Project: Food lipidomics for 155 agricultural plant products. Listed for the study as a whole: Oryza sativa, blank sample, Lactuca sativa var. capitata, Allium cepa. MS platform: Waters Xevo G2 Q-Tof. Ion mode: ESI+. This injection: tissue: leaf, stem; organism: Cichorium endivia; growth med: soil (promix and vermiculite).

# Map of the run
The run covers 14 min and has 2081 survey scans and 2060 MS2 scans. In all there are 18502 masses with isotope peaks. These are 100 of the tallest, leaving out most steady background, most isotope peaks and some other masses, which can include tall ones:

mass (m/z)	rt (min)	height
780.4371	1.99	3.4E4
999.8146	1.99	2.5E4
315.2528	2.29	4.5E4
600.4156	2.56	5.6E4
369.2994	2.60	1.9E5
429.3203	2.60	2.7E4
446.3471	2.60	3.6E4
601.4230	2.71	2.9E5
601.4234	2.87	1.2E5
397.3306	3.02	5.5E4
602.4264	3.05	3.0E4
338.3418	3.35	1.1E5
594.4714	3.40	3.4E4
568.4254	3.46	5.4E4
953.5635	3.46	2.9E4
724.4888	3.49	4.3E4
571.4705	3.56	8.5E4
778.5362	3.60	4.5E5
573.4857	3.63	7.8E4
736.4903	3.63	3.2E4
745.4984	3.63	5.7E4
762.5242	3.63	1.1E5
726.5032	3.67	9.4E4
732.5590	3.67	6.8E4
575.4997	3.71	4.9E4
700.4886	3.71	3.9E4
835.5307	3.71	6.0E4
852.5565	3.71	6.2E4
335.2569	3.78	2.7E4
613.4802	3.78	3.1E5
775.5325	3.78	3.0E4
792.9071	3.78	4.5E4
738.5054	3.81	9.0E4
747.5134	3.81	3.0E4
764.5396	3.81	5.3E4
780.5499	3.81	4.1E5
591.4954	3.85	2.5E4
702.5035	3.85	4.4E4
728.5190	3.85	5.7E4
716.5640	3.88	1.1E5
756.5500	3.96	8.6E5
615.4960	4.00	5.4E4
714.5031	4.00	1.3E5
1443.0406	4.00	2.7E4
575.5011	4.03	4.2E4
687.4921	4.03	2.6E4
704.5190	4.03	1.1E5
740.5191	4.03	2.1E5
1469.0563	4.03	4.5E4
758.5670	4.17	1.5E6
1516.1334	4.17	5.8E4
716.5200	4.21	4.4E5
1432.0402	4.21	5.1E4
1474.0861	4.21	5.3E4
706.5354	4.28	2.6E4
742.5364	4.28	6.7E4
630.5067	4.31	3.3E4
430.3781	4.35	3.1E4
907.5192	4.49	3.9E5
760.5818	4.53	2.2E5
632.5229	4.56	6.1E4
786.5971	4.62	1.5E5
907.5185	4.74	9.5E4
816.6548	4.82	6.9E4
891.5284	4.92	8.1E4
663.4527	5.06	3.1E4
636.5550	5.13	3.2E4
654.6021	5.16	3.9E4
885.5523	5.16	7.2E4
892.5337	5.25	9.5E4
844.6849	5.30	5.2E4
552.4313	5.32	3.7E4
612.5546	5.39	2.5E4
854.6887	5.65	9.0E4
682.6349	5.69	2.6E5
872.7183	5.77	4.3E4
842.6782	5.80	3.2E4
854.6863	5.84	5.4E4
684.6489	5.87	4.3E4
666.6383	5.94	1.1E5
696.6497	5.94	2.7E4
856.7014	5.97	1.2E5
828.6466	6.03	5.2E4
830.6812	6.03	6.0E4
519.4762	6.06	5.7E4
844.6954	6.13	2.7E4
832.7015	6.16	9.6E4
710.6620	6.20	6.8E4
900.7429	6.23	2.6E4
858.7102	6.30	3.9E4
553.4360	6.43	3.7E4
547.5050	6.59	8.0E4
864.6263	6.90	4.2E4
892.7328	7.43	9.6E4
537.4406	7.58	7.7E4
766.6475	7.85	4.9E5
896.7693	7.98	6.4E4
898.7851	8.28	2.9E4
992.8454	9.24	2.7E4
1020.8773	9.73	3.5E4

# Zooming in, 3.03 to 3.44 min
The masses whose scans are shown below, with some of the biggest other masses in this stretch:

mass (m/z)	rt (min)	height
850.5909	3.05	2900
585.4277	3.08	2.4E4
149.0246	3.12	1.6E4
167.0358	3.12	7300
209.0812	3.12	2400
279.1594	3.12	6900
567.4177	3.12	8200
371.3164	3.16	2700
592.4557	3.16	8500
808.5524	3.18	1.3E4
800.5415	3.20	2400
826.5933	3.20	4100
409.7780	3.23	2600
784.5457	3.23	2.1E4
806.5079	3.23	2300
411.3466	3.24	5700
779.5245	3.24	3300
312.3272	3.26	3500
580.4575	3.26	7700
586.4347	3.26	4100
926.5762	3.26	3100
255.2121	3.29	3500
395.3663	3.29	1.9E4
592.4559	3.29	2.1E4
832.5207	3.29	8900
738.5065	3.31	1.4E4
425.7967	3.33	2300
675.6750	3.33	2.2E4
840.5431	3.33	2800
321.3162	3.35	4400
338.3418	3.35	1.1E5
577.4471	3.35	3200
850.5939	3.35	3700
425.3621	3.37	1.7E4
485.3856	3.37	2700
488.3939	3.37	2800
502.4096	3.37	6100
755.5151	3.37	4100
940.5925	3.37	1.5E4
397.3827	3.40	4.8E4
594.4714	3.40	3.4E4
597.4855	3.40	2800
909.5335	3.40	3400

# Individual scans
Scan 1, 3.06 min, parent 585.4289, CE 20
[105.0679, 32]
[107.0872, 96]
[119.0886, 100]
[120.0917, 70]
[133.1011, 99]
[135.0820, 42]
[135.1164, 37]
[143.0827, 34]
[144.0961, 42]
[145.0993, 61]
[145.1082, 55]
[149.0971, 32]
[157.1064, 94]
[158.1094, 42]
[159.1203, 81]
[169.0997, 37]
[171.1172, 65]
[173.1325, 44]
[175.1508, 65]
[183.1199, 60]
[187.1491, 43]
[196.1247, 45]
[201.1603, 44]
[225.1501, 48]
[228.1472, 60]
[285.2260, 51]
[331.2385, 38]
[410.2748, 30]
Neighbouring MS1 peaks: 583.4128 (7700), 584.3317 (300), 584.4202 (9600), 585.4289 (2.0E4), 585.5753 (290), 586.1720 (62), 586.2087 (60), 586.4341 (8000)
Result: Ion formula probably C40H57O3+. Much of the strong signal is not assigned to this ion.

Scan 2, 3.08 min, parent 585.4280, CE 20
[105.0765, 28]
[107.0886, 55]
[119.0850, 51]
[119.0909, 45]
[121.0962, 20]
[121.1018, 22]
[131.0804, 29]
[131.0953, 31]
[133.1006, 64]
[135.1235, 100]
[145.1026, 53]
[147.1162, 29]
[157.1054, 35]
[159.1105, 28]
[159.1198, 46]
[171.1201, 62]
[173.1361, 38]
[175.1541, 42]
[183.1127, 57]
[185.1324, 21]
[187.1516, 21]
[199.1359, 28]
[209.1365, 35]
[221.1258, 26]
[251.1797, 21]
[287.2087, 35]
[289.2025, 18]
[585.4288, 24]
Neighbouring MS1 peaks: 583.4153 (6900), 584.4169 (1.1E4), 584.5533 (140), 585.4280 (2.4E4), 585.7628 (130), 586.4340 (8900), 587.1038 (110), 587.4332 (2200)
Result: Ion formula probably C40H57O3+. Much of the strong signal is not assigned to this ion.

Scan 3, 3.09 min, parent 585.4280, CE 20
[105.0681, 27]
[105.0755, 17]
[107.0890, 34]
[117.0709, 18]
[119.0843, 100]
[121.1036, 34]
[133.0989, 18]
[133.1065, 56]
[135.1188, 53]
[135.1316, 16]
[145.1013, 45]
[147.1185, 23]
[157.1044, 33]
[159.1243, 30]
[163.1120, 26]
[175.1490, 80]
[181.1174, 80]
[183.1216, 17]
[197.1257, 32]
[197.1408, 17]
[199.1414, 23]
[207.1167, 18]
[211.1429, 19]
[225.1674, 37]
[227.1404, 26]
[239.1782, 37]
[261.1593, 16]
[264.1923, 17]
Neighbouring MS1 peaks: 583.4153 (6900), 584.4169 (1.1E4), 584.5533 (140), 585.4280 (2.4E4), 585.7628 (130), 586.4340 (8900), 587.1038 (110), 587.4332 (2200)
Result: Ion formula probably C40H57O3+. Much of the strong signal is not assigned to this ion.

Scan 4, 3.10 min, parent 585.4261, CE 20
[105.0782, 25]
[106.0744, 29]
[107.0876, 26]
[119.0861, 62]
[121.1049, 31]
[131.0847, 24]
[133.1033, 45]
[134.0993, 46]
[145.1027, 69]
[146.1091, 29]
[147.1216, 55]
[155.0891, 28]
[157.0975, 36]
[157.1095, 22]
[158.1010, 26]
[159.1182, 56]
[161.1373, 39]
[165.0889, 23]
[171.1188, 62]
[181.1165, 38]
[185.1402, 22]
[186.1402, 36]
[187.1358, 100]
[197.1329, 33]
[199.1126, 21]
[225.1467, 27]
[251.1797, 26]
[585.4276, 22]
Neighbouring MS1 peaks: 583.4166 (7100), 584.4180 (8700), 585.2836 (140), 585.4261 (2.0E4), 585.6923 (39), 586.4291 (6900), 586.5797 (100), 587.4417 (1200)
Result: Ion formula probably C40H57O3+. Much of the strong signal is not assigned to this ion.

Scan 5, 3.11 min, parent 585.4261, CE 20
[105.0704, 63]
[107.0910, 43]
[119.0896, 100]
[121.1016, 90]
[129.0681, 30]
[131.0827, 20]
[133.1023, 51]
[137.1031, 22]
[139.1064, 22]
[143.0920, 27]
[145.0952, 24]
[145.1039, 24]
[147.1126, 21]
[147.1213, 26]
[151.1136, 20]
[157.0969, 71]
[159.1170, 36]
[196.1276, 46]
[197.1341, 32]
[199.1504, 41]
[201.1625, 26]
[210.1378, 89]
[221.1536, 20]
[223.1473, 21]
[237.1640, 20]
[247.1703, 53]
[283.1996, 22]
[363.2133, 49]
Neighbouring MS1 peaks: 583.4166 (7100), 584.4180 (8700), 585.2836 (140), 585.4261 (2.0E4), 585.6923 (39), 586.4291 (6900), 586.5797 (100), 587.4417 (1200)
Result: Ion formula probably C40H57O3+. Much of the strong signal is not assigned to this ion.

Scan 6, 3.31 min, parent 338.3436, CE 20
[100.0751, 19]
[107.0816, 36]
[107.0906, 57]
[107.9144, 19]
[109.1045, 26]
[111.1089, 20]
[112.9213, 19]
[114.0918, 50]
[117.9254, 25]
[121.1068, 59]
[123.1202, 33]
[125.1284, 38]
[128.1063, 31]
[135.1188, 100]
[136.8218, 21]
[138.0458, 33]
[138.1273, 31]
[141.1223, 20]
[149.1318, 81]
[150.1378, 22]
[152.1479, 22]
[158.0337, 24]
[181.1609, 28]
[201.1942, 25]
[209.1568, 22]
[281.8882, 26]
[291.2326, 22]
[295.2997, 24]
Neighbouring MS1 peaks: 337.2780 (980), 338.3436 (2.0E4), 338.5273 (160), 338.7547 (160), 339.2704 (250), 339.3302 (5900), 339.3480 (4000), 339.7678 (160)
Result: Composition C22H44NO+; not identified further. A better scan would help confirm this. Much of the strong signal is not assigned to this ion.

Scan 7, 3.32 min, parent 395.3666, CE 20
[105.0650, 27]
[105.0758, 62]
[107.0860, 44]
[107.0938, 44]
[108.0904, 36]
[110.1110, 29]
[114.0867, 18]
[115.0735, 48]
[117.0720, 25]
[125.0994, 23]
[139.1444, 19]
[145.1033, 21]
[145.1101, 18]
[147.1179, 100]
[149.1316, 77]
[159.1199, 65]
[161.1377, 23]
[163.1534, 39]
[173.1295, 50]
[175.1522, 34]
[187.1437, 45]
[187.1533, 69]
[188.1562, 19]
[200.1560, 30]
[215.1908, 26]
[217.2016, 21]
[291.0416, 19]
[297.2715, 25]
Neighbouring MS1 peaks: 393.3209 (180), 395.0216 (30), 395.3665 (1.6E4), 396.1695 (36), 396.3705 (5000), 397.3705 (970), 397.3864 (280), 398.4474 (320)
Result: Composition C29H47+; not identified further. A better scan would help confirm this. Much of the strong signal is not assigned to this ion.

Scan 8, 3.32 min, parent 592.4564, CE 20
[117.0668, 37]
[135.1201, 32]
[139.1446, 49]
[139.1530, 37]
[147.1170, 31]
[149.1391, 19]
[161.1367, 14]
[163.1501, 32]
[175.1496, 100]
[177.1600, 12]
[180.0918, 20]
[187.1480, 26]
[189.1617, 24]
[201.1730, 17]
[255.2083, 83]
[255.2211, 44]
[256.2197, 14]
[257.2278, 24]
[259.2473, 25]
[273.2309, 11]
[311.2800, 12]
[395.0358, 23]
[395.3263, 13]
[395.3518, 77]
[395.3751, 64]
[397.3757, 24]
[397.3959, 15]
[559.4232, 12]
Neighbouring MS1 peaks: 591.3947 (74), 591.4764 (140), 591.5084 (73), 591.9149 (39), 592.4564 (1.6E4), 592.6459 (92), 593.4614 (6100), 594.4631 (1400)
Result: Ion formula probably C35H62NO6+.
Peaks: 395.3518 C25H47O3+; 257.2278 C19H29+; 255.2083 C19H27+; 189.1617 C14H21+; 187.1480 C14H19+; 175.1496 C13H19+; 147.1170 C11H15+

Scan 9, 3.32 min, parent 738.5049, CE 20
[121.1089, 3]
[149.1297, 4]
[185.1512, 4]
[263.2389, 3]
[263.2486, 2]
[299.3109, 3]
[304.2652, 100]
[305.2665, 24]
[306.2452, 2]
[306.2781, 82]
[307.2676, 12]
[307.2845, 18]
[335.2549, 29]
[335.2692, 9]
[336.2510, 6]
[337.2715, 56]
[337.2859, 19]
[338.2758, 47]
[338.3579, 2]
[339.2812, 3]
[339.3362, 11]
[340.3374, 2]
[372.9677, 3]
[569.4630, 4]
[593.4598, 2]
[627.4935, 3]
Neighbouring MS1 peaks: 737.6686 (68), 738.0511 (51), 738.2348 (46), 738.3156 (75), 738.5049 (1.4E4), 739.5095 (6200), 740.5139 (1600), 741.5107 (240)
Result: [M+H]+ of C41H72NO8P; a weak lead is LNAPE 36:5|LNAPE 18:2/N-18:3, CCC=CCC=CCC=CCCCCCCCC(=O)NCCOP(=O)(O)OCC(O)COC(=O)CCCCCCCC=CCC=CCCCCC or something close to it.
Peaks: 337.2715 C21H37O3+; 335.2692 C18H40O3P+; 335.2549 C21H35O3+; 306.2781 C20H36NO+; 304.2652 C20H34NO+

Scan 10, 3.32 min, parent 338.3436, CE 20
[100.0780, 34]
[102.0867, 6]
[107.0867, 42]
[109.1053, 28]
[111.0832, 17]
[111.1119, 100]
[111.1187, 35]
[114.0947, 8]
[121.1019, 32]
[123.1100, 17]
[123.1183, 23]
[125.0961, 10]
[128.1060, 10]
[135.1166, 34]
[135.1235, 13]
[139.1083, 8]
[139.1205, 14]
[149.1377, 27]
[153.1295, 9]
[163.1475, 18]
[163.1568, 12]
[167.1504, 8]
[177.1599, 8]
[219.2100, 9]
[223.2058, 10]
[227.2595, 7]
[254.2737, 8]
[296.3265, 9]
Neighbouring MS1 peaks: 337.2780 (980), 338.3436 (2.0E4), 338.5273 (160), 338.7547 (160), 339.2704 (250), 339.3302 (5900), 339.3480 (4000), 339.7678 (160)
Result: Ion formula probably C22H44NO+. Much of the strong signal is not assigned to this ion.

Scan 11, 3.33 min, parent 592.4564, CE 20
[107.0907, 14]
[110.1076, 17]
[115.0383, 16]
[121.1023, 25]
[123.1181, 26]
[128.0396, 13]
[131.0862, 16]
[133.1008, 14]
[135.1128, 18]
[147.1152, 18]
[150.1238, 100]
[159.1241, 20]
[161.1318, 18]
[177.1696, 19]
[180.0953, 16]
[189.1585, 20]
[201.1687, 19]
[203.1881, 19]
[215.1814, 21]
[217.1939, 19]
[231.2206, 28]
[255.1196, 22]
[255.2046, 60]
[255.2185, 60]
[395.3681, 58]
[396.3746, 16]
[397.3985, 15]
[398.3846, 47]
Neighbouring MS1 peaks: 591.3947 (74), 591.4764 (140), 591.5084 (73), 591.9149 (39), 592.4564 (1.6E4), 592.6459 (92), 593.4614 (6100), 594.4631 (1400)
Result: Ion formula probably C35H62NO6+.
Peaks: 395.3681 C29H47+; 255.1196 C20H15+; 217.1939 C16H25+; 215.1814 C16H23+; 161.1318 C12H17+; 147.1152 C11H15+; 133.1008 C10H13+; 131.0862 C10H11+; 123.1181 C9H15+; 121.1023 C9H13+; 115.0383 C5H7O3+

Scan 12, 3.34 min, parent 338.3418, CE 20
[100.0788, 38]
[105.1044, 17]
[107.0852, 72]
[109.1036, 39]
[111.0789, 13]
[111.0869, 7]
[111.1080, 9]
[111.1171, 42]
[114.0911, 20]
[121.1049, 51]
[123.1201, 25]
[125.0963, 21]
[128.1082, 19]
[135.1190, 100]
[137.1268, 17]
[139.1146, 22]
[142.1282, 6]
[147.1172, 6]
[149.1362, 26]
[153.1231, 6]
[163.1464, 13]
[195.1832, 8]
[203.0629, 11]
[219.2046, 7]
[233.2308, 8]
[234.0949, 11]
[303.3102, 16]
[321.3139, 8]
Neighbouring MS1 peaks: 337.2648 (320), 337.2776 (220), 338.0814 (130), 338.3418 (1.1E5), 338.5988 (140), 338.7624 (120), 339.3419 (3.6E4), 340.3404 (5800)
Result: Composition C22H44NO+; not identified further. Much of the strong signal is not assigned to this ion.

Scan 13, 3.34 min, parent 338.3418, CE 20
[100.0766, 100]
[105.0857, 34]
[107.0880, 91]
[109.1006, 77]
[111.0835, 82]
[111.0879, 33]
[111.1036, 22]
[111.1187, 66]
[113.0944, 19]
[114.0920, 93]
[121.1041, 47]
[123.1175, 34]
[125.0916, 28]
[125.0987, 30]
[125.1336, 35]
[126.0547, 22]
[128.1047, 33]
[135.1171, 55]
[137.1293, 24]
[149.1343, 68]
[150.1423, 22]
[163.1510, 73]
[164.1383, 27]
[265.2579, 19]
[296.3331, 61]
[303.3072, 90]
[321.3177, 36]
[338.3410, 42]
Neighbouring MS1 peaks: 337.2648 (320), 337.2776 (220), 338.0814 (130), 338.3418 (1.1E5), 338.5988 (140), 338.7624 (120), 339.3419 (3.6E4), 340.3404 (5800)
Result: A weak lead: FA 22:1 amide, C22H43NO, [M+H]+.

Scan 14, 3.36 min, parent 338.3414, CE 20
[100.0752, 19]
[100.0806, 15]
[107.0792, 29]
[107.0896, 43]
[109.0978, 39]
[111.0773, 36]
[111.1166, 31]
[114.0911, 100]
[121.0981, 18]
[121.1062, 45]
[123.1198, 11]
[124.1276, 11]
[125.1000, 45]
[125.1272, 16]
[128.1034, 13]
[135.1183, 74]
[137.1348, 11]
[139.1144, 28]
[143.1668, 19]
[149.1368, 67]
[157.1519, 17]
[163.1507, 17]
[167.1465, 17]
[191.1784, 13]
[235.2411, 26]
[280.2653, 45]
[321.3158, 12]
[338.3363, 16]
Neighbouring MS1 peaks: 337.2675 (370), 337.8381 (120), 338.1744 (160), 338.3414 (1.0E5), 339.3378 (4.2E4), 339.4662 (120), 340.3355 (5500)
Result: Composition C22H44NO+; not identified further. Much of the strong signal is not assigned to this ion.

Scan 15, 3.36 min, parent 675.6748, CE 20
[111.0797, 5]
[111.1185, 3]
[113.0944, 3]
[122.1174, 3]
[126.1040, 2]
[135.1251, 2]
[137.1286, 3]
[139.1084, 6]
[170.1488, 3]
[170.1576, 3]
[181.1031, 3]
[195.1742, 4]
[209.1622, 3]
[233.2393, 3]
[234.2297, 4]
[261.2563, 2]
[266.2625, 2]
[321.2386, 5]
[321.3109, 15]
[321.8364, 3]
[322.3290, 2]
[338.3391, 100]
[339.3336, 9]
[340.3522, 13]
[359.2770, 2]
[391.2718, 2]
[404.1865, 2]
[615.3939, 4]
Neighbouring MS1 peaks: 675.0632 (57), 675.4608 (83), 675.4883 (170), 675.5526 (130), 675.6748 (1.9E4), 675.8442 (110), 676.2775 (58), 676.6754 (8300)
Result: Appears at about the same time as scan 13, and the two masses fit one molecule, C22H43NO, as [M+H]+ there and [2M+H]+ here. The ion is then C44H87N2O2+.
Peaks: 339.3336 C21H43N2O+; 338.3391 C22H44NO+; 111.0797 C7H11O+

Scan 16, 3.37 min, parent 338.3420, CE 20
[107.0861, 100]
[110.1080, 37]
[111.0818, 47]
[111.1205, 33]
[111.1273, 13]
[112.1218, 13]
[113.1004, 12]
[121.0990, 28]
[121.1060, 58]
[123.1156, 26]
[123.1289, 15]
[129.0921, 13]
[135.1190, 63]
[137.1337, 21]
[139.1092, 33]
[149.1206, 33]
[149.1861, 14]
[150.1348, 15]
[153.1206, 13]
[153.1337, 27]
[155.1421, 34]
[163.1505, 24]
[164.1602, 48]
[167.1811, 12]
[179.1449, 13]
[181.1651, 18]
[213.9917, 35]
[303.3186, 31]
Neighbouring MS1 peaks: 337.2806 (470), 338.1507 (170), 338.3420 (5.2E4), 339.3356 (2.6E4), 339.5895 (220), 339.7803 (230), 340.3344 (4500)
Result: Composition C22H44NO+; not identified further. A better scan would help confirm this. Much of the strong signal is not assigned to this ion.

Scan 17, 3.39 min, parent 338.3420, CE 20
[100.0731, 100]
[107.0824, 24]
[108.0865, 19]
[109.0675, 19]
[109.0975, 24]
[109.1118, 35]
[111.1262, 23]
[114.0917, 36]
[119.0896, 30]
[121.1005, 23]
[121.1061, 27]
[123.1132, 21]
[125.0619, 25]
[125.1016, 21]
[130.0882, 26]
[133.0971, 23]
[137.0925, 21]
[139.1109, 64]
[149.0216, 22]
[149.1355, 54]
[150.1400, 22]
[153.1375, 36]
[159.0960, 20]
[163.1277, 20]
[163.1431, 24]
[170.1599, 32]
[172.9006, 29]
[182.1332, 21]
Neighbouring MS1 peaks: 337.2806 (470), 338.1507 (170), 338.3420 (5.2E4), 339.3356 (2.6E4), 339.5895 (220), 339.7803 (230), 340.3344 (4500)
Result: Composition C22H44NO+; not identified further. A better scan would help confirm this. Much of the strong signal is not assigned to this ion.

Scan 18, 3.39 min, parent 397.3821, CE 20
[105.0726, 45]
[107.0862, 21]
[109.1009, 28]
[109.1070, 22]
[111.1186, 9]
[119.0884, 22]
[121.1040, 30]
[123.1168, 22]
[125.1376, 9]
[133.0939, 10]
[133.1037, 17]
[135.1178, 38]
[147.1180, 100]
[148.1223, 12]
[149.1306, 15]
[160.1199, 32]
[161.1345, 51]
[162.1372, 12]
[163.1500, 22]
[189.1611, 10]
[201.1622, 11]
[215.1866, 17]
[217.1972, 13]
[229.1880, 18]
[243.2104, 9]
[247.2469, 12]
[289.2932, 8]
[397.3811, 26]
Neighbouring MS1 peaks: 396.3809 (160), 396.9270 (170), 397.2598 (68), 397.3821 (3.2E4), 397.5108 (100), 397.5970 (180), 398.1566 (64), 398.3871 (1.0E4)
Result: Ion formula probably C29H49+. Possibly formed in the source. Much of the strong signal is not assigned to this ion.

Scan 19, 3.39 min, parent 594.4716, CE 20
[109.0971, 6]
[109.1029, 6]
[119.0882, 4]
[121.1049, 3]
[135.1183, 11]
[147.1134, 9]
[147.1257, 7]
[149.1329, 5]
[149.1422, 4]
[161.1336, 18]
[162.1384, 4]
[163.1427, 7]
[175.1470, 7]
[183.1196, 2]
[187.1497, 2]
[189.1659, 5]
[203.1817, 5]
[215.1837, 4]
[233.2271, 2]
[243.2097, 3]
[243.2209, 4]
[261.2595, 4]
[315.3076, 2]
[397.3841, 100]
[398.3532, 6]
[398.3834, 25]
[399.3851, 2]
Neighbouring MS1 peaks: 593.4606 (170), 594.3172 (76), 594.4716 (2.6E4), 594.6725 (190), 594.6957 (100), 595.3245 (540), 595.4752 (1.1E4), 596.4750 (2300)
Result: [M+NH4]+ of C35H60O6; probably Daucosterol, CCC(CCC(C)C1CCC2C3CC=C4CC(OC5OC(CO)C(O)C(O)C5O)CCC4(C)C3CCC12C)C(C)C or a near isomer.
Peaks: 397.3841 C29H49+; 261.2595 C19H33+; 203.1817 C15H23+; 189.1659 C14H21+; 175.1470 C13H19+; 161.1336 C12H17+; 149.1329 C11H17+; 135.1183 C10H15+; 109.1029 C8H13+
Structure candidates for C35H60O6 [M+NH4]+, most likely first: Daucosterol, CCC(CCC(C)C1CCC2C3CC=C4CC(OC5OC(CO)C(O)C(O)C5O)CCC4(C)C3CCC12C)C(C)C: 43%; CCC(CCC(C)C1CCC2CC3CC=C4C(OC5OC(CO)C(O)C(O)C5O)CCCC4(C)C3CC21C)C(C)C: 7%; CCC(CCC(C)C1CCC2(C)C3CC=C4CC(OC5OC(CO)C(O)C(O)C5O)CCC4C3CCC12C)C(C)C: 6%; other: 44%

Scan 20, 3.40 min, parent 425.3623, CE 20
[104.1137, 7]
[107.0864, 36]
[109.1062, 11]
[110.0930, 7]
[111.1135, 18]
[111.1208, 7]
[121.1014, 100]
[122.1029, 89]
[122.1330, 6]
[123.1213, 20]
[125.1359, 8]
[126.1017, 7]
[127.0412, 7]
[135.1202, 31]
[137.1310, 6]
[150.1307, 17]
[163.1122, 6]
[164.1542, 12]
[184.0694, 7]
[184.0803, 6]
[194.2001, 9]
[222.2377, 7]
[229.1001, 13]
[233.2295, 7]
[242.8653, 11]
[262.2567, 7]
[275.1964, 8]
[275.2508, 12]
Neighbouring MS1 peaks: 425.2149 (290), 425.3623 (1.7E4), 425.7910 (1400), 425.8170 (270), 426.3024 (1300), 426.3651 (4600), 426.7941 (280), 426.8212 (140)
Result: Ion formula probably C26H49O4+. Much of the strong signal is not assigned to this ion.

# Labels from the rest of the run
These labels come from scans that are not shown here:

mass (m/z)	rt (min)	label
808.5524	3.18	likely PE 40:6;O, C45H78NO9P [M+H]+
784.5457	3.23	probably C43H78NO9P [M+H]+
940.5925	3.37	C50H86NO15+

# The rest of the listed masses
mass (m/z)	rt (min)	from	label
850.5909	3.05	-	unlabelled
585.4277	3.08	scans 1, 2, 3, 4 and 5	tentatively C40H57O3+ (the spectrum may be mixed)
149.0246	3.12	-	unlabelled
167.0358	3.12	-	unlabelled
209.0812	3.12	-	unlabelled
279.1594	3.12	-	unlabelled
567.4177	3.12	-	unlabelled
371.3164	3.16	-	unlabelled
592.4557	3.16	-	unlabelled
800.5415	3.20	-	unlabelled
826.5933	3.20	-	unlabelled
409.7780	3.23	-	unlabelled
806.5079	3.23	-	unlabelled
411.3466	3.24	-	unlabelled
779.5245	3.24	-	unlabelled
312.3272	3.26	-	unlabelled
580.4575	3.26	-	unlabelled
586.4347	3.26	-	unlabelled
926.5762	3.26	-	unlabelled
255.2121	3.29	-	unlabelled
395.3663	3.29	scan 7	probably C29H47+ (the spectrum may be mixed)
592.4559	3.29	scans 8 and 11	tentatively C35H62NO6+
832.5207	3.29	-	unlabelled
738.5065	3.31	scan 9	tentatively LNAPE 36:5|LNAPE 18:2/N-18:3 or an isomer, C41H72NO8P [M+H]+
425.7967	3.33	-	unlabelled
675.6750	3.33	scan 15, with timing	probably [2M+H]+ of the molecule that gives 338.3418 (tentatively FA 22:1 amide), usually a lab contaminant
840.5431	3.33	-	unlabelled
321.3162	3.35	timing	probably [M+H-NH3]+ of the molecule that gives 338.3418 (tentatively FA 22:1 amide), usually a lab contaminant
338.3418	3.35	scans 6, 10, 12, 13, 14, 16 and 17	tentatively FA 22:1 amide, C22H43NO [M+H]+, usually a lab contaminant
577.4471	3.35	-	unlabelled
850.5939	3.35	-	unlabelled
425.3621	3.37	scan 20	tentatively C26H49O4+ (the spectrum may be mixed)
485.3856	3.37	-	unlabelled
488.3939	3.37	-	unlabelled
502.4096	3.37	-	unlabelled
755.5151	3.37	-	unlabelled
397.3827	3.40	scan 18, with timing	C29H49+, probably an in-source fragment of the molecule that gives 594.4714 (likely Daucosterol or an isomer)
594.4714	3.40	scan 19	likely Daucosterol or an isomer, C35H60O6 [M+NH4]+
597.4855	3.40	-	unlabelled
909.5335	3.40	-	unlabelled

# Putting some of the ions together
- At 3.35 min, 3 masses probably come from one molecule, tentatively FA 22:1 amide (C22H43NO), usually a lab contaminant: 338.3418 [M+H]+, 675.6750 [2M+H]+ and 321.3162 [M+H-NH3]+.
- At 3.40 min, 2 masses probably come from one molecule, likely Daucosterol or an isomer (C35H60O6): 594.4714 [M+NH4]+ and 397.3827 fragment.